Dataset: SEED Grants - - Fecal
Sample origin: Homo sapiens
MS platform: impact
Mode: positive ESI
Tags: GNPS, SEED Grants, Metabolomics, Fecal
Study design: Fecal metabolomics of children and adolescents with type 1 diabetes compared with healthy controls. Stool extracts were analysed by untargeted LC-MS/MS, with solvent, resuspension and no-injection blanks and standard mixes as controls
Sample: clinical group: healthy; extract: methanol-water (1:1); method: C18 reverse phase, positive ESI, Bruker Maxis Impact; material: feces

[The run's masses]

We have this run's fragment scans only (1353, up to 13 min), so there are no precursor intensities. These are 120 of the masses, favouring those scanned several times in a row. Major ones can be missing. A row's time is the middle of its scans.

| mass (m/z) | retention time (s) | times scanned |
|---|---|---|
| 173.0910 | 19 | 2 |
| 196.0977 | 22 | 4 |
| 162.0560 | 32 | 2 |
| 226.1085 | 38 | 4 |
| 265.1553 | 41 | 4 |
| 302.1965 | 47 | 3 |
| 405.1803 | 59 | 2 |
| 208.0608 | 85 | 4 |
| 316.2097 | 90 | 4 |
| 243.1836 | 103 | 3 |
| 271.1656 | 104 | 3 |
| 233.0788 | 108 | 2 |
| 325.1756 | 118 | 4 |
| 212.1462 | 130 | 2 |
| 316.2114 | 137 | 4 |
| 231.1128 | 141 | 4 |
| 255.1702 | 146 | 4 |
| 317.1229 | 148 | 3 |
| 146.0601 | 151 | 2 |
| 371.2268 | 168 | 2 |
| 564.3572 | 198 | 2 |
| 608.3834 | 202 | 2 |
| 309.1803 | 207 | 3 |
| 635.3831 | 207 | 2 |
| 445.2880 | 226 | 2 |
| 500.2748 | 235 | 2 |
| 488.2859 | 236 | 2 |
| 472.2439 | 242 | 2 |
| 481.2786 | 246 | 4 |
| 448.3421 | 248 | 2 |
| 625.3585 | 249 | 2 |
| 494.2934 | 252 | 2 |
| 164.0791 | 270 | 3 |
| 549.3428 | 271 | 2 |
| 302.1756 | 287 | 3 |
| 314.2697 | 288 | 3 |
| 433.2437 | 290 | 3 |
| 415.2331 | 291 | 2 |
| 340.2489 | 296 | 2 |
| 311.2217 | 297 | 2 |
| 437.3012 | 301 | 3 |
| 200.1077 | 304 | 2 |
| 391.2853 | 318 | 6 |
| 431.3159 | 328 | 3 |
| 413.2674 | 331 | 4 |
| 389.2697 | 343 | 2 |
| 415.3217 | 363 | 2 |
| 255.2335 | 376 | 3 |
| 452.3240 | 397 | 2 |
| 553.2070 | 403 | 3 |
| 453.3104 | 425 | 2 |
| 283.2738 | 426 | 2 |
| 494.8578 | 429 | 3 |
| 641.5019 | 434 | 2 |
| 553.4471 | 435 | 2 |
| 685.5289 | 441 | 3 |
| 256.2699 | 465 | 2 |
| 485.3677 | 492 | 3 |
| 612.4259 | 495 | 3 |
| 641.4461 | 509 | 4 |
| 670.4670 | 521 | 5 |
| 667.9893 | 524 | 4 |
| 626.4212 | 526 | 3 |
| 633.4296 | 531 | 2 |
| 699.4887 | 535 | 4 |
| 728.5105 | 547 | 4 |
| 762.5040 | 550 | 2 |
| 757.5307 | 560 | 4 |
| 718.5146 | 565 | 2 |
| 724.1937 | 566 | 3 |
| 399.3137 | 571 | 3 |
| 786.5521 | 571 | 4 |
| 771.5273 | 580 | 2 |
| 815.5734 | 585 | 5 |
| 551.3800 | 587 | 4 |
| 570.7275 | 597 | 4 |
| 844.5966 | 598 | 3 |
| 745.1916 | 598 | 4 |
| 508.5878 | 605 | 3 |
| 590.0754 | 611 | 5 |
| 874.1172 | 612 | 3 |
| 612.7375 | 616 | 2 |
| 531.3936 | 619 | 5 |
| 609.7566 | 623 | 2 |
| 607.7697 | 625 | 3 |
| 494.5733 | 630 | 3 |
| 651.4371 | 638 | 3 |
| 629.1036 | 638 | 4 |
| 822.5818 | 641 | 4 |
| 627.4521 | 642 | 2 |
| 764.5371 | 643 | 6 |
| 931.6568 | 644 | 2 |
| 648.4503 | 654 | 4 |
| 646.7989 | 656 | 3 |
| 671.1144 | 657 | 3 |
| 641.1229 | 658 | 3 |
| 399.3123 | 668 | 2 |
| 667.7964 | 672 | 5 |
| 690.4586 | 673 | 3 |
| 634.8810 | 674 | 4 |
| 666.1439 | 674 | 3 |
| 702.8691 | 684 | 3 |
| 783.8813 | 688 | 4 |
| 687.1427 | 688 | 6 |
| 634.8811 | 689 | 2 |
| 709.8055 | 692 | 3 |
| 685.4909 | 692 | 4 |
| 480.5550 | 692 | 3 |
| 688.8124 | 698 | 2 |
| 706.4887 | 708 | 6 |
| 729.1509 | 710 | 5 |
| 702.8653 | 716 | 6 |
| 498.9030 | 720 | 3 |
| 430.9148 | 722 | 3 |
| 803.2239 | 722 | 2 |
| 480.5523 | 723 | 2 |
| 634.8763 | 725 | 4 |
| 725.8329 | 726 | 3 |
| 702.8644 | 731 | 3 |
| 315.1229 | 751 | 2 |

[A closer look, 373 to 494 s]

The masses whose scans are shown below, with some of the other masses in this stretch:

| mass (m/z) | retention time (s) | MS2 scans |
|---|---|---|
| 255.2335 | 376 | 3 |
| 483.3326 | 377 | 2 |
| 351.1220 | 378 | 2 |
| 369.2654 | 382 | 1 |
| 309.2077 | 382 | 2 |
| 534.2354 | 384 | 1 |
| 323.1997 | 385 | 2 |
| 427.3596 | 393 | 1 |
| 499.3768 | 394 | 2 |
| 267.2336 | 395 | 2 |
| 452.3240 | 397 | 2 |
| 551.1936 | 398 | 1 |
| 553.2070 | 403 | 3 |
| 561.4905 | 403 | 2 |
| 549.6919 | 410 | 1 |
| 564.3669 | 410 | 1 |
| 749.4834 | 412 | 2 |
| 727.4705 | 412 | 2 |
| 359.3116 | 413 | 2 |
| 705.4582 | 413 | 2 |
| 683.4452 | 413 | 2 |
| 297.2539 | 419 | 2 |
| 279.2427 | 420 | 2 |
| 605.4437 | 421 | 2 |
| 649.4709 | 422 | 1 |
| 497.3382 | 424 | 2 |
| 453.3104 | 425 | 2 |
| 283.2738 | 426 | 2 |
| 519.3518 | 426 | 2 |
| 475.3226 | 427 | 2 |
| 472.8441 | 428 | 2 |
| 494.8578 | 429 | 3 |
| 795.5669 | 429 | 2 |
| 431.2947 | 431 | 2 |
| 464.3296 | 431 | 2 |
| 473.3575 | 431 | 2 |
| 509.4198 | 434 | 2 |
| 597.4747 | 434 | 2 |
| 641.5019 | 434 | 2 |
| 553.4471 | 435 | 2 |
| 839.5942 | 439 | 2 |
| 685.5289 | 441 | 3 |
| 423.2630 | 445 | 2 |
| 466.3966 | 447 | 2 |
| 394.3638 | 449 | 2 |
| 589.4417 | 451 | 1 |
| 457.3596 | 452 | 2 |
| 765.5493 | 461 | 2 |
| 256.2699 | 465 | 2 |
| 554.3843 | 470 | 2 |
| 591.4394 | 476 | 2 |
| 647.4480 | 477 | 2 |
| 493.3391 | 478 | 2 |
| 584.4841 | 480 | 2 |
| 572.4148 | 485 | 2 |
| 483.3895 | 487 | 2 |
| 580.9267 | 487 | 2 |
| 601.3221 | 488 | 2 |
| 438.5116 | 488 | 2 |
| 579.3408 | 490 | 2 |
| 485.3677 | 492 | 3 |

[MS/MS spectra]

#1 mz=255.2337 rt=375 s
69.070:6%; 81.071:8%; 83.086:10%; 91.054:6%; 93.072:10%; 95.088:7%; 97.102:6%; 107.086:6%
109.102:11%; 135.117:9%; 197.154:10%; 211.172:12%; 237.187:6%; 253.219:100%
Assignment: Composition C16H31O2+; not identified further. Some main peaks are unassigned, so the spectrum may be mixed.

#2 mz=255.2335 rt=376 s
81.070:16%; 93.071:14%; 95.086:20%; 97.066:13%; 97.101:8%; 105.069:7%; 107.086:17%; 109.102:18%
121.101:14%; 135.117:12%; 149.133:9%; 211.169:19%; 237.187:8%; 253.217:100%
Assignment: Composition C16H31O2+; not identified further.
Peak formulas, by exact mass: 81.070 C6H9+; 93.071 C7H9+; 95.086 C7H11+; 97.066 C6H9O+; 97.101 C7H13+; 105.069 C8H9+; 107.086 C8H11+; 109.102 C8H13+; 121.101 C9H13+; 135.117 C10H15+; 211.169 C13H23O2+

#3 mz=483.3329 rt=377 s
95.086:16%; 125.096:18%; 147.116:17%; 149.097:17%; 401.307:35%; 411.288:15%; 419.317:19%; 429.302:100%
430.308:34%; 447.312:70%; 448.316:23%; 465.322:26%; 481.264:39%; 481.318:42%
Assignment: Ion formula probably C27H47O7+.
Peak formulas, by exact mass: 95.086 C7H11+; 125.096 C8H13O+; 147.116 C11H15+; 149.097 C10H13O+; 401.307 C26H41O3+; 411.288 C27H39O3+; 419.317 C26H43O4+; 429.302 C27H41O4+; 447.312 C27H43O5+; 465.322 C27H45O6+

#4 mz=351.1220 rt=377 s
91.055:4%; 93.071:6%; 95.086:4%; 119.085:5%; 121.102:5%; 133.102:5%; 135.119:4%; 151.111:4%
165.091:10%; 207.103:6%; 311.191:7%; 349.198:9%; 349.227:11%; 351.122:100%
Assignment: Composition C19H20NaO5+; not identified further. Likely class: Benzene and substituted derivatives. Another ion of the same compound would help confirm this.
Peak formulas, by exact mass: 91.055 C7H7+; 93.071 C7H9+; 95.086 C7H11+; 121.102 C9H13+; 133.102 C10H13+; 135.119 C10H15+; 165.091 C10H13O2+; 207.103 C12H15O3+; 351.122 precursor

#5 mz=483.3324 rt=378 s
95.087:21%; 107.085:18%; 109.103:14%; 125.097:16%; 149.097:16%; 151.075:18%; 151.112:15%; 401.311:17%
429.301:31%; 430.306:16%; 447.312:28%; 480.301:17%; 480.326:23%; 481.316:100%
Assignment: Ion formula probably C27H47O7+.
Peak formulas, by exact mass: 95.087 C7H11+; 107.085 C8H11+; 109.103 C8H13+; 125.097 C8H13O+; 149.097 C10H13O+; 151.075 C9H11O2+; 151.112 C10H15O+; 401.311 C26H41O3+; 429.301 C27H41O4+; 447.312 C27H43O5+

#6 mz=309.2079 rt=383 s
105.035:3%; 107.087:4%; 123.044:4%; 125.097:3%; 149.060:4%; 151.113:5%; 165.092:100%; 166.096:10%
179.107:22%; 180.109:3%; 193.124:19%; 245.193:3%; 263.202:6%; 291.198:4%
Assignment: Likely formula C18H28O4 ([M+H]+, ion C18H29O4+).
Peak formulas, by exact mass: 107.087 C8H11+; 123.044 C7H7O2+; 151.113 C10H15O+; 165.092 C10H13O2+; 179.107 C11H15O2+; 193.124 C12H17O2+; 263.202 C17H27O2+

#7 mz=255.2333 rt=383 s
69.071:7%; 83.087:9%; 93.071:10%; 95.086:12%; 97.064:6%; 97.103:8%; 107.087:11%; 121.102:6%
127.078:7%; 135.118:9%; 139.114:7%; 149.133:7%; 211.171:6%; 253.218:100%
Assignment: Composition C16H31O2+; not identified further.

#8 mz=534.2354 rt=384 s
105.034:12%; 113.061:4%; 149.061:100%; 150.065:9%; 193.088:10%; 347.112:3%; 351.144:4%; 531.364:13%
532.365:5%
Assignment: Likely formula C27H32O10 ([M+NH4]+, ion C27H36NO10+). Likely class: Benzene and substituted derivatives. This scan alone may not settle the call.
Peak formulas, by exact mass: 105.034 C7H5O+; 113.061 C6H9O2+; 149.061 C9H9O2+; 193.088 C11H13O3+
Ranked candidates for C27H32O10 [M+NH4]+: O=C(CCCC(=O)OCCOCCOC(=O)c1ccccc1)OCCOCCOC(=O)c1ccccc1 (in silico), p=13%; CC(CC(=O)OCCOCCOC(=O)c1ccccc1)C(=O)OCCOCCOC(=O)c1ccccc1 (in silico), p=3%; none of these, p=84%

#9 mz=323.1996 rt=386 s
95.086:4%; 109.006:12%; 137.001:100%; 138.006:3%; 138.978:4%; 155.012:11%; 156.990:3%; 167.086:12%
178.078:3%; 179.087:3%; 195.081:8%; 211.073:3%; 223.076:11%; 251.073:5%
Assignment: Tentatively butyl 3-dibutoxyphosphorylpropanoate, CCCCOC(=O)CCP(=O)(OCCCC)OCCCC (C15H31O5P, [M+H]+). Likely class: Organic phosphonic acids and derivatives.
Peak formulas, by exact mass: 109.006 C2H6O3P+; 137.001 C3H6O4P+; 138.978 C2H4O5P+; 195.081 C7H16O4P+
Ranked candidates for C15H31O5P [M+H]+: butyl 3-dibutoxyphosphorylpropanoate, CCCCOC(=O)CCP(=O)(OCCCC)OCCCC, p=68%; none of these, p=32%

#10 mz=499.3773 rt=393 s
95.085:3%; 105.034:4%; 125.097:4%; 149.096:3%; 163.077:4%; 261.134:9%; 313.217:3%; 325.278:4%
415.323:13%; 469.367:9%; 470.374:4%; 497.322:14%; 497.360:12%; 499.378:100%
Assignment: Ion formula probably C30H52NaO4+. This spectrum alone may not be enough to confirm it.
Peak formulas, by exact mass: 105.034 C7H5O+; 125.097 C8H13O+; 149.096 C10H13O+; 163.077 C10H11O2+; 313.217 C19H30NaO2+; 325.278 C20H37O3+; 469.367 C29H50NaO3+; 499.378 precursor

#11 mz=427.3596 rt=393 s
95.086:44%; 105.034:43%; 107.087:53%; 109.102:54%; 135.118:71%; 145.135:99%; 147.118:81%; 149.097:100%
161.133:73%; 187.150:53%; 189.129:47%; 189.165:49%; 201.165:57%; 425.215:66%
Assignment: Fragments with one fitting formula: 147.118 C11H15+, 135.118 C10H15+, 109.102 C8H13+, 107.087 C8H11+. No confident formula. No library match.

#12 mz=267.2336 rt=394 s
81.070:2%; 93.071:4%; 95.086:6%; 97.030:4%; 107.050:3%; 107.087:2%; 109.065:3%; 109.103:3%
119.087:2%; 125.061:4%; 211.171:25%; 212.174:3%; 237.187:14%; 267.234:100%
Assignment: Likely formula C17H30O2 ([M+H]+, ion C17H31O2+).
Peak formulas, by exact mass: 81.070 C6H9+; 93.071 C7H9+; 95.086 C7H11+; 97.030 C5H5O2+; 107.050 C7H7O+; 107.087 C8H11+; 109.065 C7H9O+; 109.103 C8H13+; 119.087 C9H11+; 125.061 C7H9O2+; 211.171 C13H23O2+; 237.187 C15H25O2+; 267.234 precursor

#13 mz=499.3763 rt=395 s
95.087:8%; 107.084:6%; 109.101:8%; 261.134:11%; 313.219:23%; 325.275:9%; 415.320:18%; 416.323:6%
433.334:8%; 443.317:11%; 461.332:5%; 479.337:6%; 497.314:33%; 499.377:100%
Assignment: Neutral losses: C4H8 to 443.317. Fragments with one fitting formula: 95.087 C7H11+. No confident formula. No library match.

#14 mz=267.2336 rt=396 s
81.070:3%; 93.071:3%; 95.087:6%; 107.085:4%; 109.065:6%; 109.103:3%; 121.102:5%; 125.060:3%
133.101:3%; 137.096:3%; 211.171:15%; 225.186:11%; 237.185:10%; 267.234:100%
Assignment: Ion formula probably C17H31O2+.
Peak formulas, by exact mass: 81.070 C6H9+; 93.071 C7H9+; 95.087 C7H11+; 107.085 C8H11+; 109.065 C7H9O+; 121.102 C9H13+; 125.060 C7H9O2+; 133.101 C10H13+; 137.096 C9H13O+; 211.171 C13H23O2+; 225.186 C14H25O2+; 237.185 C15H25O2+; 267.234 precursor

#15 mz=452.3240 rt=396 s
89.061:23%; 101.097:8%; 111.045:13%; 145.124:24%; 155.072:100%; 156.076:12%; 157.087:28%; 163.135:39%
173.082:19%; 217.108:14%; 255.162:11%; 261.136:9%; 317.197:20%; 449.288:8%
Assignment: Tentatively Bis[2-(2-butoxyethoxy)ethyl] hexandioate, CCCCOCCOCCOC(=O)CCCCC(=O)OCCOCCOCCCC (C22H42O8, [M+NH4]+).
Peak formulas, by exact mass: 89.061 C4H9O2+; 101.097 C6H13O+; 111.045 C6H7O2+; 145.124 C8H17O2+; 155.072 C8H11O3+; 157.087 C8H13O3+; 163.135 C8H19O3+; 173.082 C8H13O4+; 217.108 C10H17O5+
Ranked candidates for C22H42O8 [M+NH4]+: Bis[2-(2-butoxyethoxy)ethyl] hexandioate, CCCCOCCOCCOC(=O)CCCCC(=O)OCCOCCOCCCC, p=66%; bis[2-[2-(2-methylpropoxy)ethoxy]ethyl] hexanedioate, CC(C)COCCOCCOC(=O)CCCCC(=O)OCCOCCOCC(C)C, p=5%; none of these, p=29%

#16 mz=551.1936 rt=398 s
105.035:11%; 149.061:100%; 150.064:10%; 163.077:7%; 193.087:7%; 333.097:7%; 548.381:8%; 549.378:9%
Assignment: Likely formula C30H30O10 ([M+H]+, ion C30H31O10+).
Peak formulas, by exact mass: 105.035 C7H5O+; 149.061 C9H9O2+; 163.077 C10H11O2+; 193.087 C11H13O3+; 333.097 C17H17O7+
Ranked candidates for C30H30O10 [M+H]+: O=C(OCCOCCOC(=O)c1ccccc1C(=O)OCCOCCOC(=O)c1ccccc1)c1ccccc1 (in silico), p=19%; none of these, p=81%

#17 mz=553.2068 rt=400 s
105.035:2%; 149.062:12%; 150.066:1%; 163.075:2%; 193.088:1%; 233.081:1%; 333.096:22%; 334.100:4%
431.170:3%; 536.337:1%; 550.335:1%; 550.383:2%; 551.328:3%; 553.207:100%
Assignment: Ion formula probably C28H34NaO10+. This scan alone may not settle the call.
Peak formulas, by exact mass: 105.035 C7H5O+; 149.062 C9H9O2+; 163.075 C10H11O2+; 193.088 C11H13O3+; 553.207 precursor

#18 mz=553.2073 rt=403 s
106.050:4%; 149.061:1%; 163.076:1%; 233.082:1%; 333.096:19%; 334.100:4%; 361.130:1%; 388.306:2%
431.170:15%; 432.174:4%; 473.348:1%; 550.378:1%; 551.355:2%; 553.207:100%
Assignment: Likely formula C28H34O10 ([M+Na]+, ion C28H34NaO10+).
Peak formulas, by exact mass: 149.061 C9H9O2+; 163.076 C10H11O2+; 553.207 precursor
Ranked candidates for C28H34O10 [M+Na]+: bis[2-(2-benzoyloxyethoxy)ethyl] hexanedioate, O=C(CCCCC(=O)OCCOCCOC(=O)c1ccccc1)OCCOCCOC(=O)c1ccccc1, p=7%; O=C(CCC(=O)OCCOCCOC(=O)c1ccccc1)OCCCOCCCOC(=O)c1ccccc1 (in silico), p=4%; none of these, p=89%

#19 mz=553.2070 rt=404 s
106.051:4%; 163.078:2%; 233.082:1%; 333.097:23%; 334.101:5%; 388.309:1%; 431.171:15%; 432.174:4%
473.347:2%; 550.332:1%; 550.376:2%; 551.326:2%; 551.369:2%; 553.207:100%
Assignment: Likely formula C28H34O10 ([M+Na]+, ion C28H34NaO10+).
Peak formulas, by exact mass: 163.078 C10H11O2+; 553.207 precursor
Ranked candidates for C28H34O10 [M+Na]+: bis[2-(2-benzoyloxyethoxy)ethyl] hexanedioate, O=C(CCCCC(=O)OCCOCCOC(=O)c1ccccc1)OCCOCCOC(=O)c1ccccc1, p=7%; O=C(CCC(=O)OCCOCCOC(=O)c1ccccc1)OCCCOCCCOC(=O)c1ccccc1 (in silico), p=4%; none of these, p=89%

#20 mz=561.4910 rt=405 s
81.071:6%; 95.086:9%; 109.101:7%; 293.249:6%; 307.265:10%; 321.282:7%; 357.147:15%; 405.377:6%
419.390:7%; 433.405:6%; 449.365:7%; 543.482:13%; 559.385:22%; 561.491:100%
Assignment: Ion formula probably C36H65O4+. This scan alone may not settle the call.
Peak formulas, by exact mass: 81.071 C6H9+; 95.086 C7H11+; 109.101 C8H13+; 293.249 C19H33O2+; 307.265 C20H35O2+; 321.282 C21H37O2+; 405.377 C27H49O2+; 419.390 C28H51O2+; 433.405 C29H53O2+; 449.365 C28H49O4+; 543.482 C36H63O3+; 561.491 precursor

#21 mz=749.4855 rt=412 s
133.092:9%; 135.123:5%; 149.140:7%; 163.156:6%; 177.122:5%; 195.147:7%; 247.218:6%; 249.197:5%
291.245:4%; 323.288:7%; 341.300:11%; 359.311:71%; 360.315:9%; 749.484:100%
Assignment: Fragments with one fitting formula: 163.156 C6H19N4O+, 149.140 C5H17N4O+. No confident formula. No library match.

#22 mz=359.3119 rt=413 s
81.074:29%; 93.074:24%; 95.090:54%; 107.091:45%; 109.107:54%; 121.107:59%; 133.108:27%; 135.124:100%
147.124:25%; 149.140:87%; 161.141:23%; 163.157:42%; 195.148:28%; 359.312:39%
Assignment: Fragments with one fitting formula: 163.157 C6H19N4O+, 161.141 C6H17N4O+, 149.140 C5H17N4O+, 147.124 C5H15N4O+. No confident formula. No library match.

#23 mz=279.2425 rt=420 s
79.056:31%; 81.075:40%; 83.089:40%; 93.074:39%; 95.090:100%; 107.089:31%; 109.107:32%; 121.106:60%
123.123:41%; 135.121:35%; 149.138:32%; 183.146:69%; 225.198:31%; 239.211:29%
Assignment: Fragments with one fitting formula: 79.056 C6H7+. No confident formula. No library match.

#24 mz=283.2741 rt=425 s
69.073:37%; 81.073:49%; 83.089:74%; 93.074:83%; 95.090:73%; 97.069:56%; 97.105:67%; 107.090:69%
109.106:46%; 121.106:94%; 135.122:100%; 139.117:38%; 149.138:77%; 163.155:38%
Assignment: No confident formula. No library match.

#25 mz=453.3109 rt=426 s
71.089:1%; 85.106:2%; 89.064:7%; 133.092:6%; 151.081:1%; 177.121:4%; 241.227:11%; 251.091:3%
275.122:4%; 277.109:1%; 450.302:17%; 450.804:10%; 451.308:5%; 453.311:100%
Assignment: Ion formula probably C22H45O9+. This spectrum alone may not be enough to confirm it.

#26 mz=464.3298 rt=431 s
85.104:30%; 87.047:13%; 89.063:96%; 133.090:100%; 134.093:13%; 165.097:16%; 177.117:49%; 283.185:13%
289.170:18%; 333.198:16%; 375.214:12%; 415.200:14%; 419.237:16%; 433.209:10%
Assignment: No confident formula. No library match.

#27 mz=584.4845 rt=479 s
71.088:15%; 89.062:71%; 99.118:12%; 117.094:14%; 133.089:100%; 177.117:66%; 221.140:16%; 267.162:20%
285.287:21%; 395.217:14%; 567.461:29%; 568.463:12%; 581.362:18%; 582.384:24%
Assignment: Neutral losses: NH3 to 567.461. Fragments with one fitting formula: 99.118 C7H15+. No confident formula. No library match.

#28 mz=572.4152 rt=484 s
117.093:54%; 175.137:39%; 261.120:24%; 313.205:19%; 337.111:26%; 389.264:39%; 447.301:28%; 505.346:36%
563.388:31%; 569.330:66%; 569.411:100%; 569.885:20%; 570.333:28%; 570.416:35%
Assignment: Fragments with one fitting formula: 117.093 C6H13O2+. No confident formula. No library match.

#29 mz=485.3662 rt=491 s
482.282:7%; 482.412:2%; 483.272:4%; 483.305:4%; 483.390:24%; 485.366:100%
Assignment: Ion formula probably C29H50NaO4+. Another ion of the same compound would help confirm this.

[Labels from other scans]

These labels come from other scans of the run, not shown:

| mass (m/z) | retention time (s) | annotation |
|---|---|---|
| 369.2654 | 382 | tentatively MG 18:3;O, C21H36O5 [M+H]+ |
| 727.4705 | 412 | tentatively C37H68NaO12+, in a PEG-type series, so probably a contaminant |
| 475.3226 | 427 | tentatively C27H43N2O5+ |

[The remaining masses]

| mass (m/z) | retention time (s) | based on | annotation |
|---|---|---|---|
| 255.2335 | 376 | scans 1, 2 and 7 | probably C16H31O2+ (the spectrum may be mixed) |
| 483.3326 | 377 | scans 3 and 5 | tentatively C27H47O7+ |
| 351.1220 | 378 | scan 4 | probably C19H20NaO5+ |
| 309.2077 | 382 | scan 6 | probably C18H28O4 [M+H]+ |
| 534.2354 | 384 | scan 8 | probably C27H32O10 [M+NH4]+ |
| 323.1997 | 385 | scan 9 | tentatively butyl 3-dibutoxyphosphorylpropanoate, C15H31O5P [M+H]+, usually a lab contaminant |
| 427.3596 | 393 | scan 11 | unlabelled |
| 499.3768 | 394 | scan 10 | tentatively C30H52NaO4+ |
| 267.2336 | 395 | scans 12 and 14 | probably C17H30O2 [M+H]+ |
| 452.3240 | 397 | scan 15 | tentatively Bis[2-(2-butoxyethoxy)ethyl] hexandioate, C22H42O8 [M+NH4]+, usually a lab contaminant |
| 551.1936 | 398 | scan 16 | probably C30H30O10 [M+H]+ |
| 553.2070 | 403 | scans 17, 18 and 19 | probably C28H34O10 [M+Na]+ |
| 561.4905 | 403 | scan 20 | tentatively C36H65O4+ |
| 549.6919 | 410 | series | probably an ethoxylated polymer, one of a series 44.026 Da apart in neutral mass |
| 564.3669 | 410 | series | probably an ethoxylated polymer, one of a series 44.026 Da apart in neutral mass |
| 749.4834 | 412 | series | probably an ethoxylated polymer, one of a series 44.026 Da apart in neutral mass |
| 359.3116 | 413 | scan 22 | unlabelled |
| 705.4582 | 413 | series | probably an ethoxylated polymer, one of a series 44.026 Da apart in neutral mass |
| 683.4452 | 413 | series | probably an ethoxylated polymer, one of a series 44.026 Da apart in neutral mass |
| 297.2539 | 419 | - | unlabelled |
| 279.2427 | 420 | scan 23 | unlabelled |
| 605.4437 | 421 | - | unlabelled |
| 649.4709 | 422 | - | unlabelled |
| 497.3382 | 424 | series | probably an ethoxylated polymer, one of a series 44.026 Da apart in neutral mass |
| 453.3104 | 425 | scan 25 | tentatively C22H45O9+, in a PEG-type series, so probably a contaminant |
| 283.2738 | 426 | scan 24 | unlabelled |
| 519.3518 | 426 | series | probably an ethoxylated polymer, one of a series 44.026 Da apart in neutral mass |
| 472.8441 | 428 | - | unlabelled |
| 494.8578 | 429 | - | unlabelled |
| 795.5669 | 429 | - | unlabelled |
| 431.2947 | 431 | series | probably an ethoxylated polymer, one of a series 44.026 Da apart in neutral mass |
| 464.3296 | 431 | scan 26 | unlabelled |
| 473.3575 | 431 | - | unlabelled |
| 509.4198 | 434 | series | probably an ethoxylated polymer, one of a series 44.026 Da apart in neutral mass |
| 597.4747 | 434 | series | probably an ethoxylated polymer, one of a series 44.026 Da apart in neutral mass |
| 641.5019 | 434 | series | probably an ethoxylated polymer, one of a series 44.026 Da apart in neutral mass |
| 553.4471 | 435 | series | probably an ethoxylated polymer, one of a series 44.026 Da apart in neutral mass |
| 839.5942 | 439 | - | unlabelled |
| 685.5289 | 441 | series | probably an ethoxylated polymer, one of a series 44.026 Da apart in neutral mass |
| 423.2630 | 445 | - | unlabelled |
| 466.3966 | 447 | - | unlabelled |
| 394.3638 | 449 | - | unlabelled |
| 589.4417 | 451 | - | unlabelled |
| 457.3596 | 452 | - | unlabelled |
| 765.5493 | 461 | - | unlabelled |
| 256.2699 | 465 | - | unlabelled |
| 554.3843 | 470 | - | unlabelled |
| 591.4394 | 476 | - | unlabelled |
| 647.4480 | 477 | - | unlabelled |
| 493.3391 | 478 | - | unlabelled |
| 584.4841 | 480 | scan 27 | unlabelled |
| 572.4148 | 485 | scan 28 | unlabelled |
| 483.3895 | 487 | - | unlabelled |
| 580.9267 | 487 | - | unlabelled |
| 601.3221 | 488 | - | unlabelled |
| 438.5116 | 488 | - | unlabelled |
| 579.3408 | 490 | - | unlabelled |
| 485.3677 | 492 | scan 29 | tentatively C29H50NaO4+ |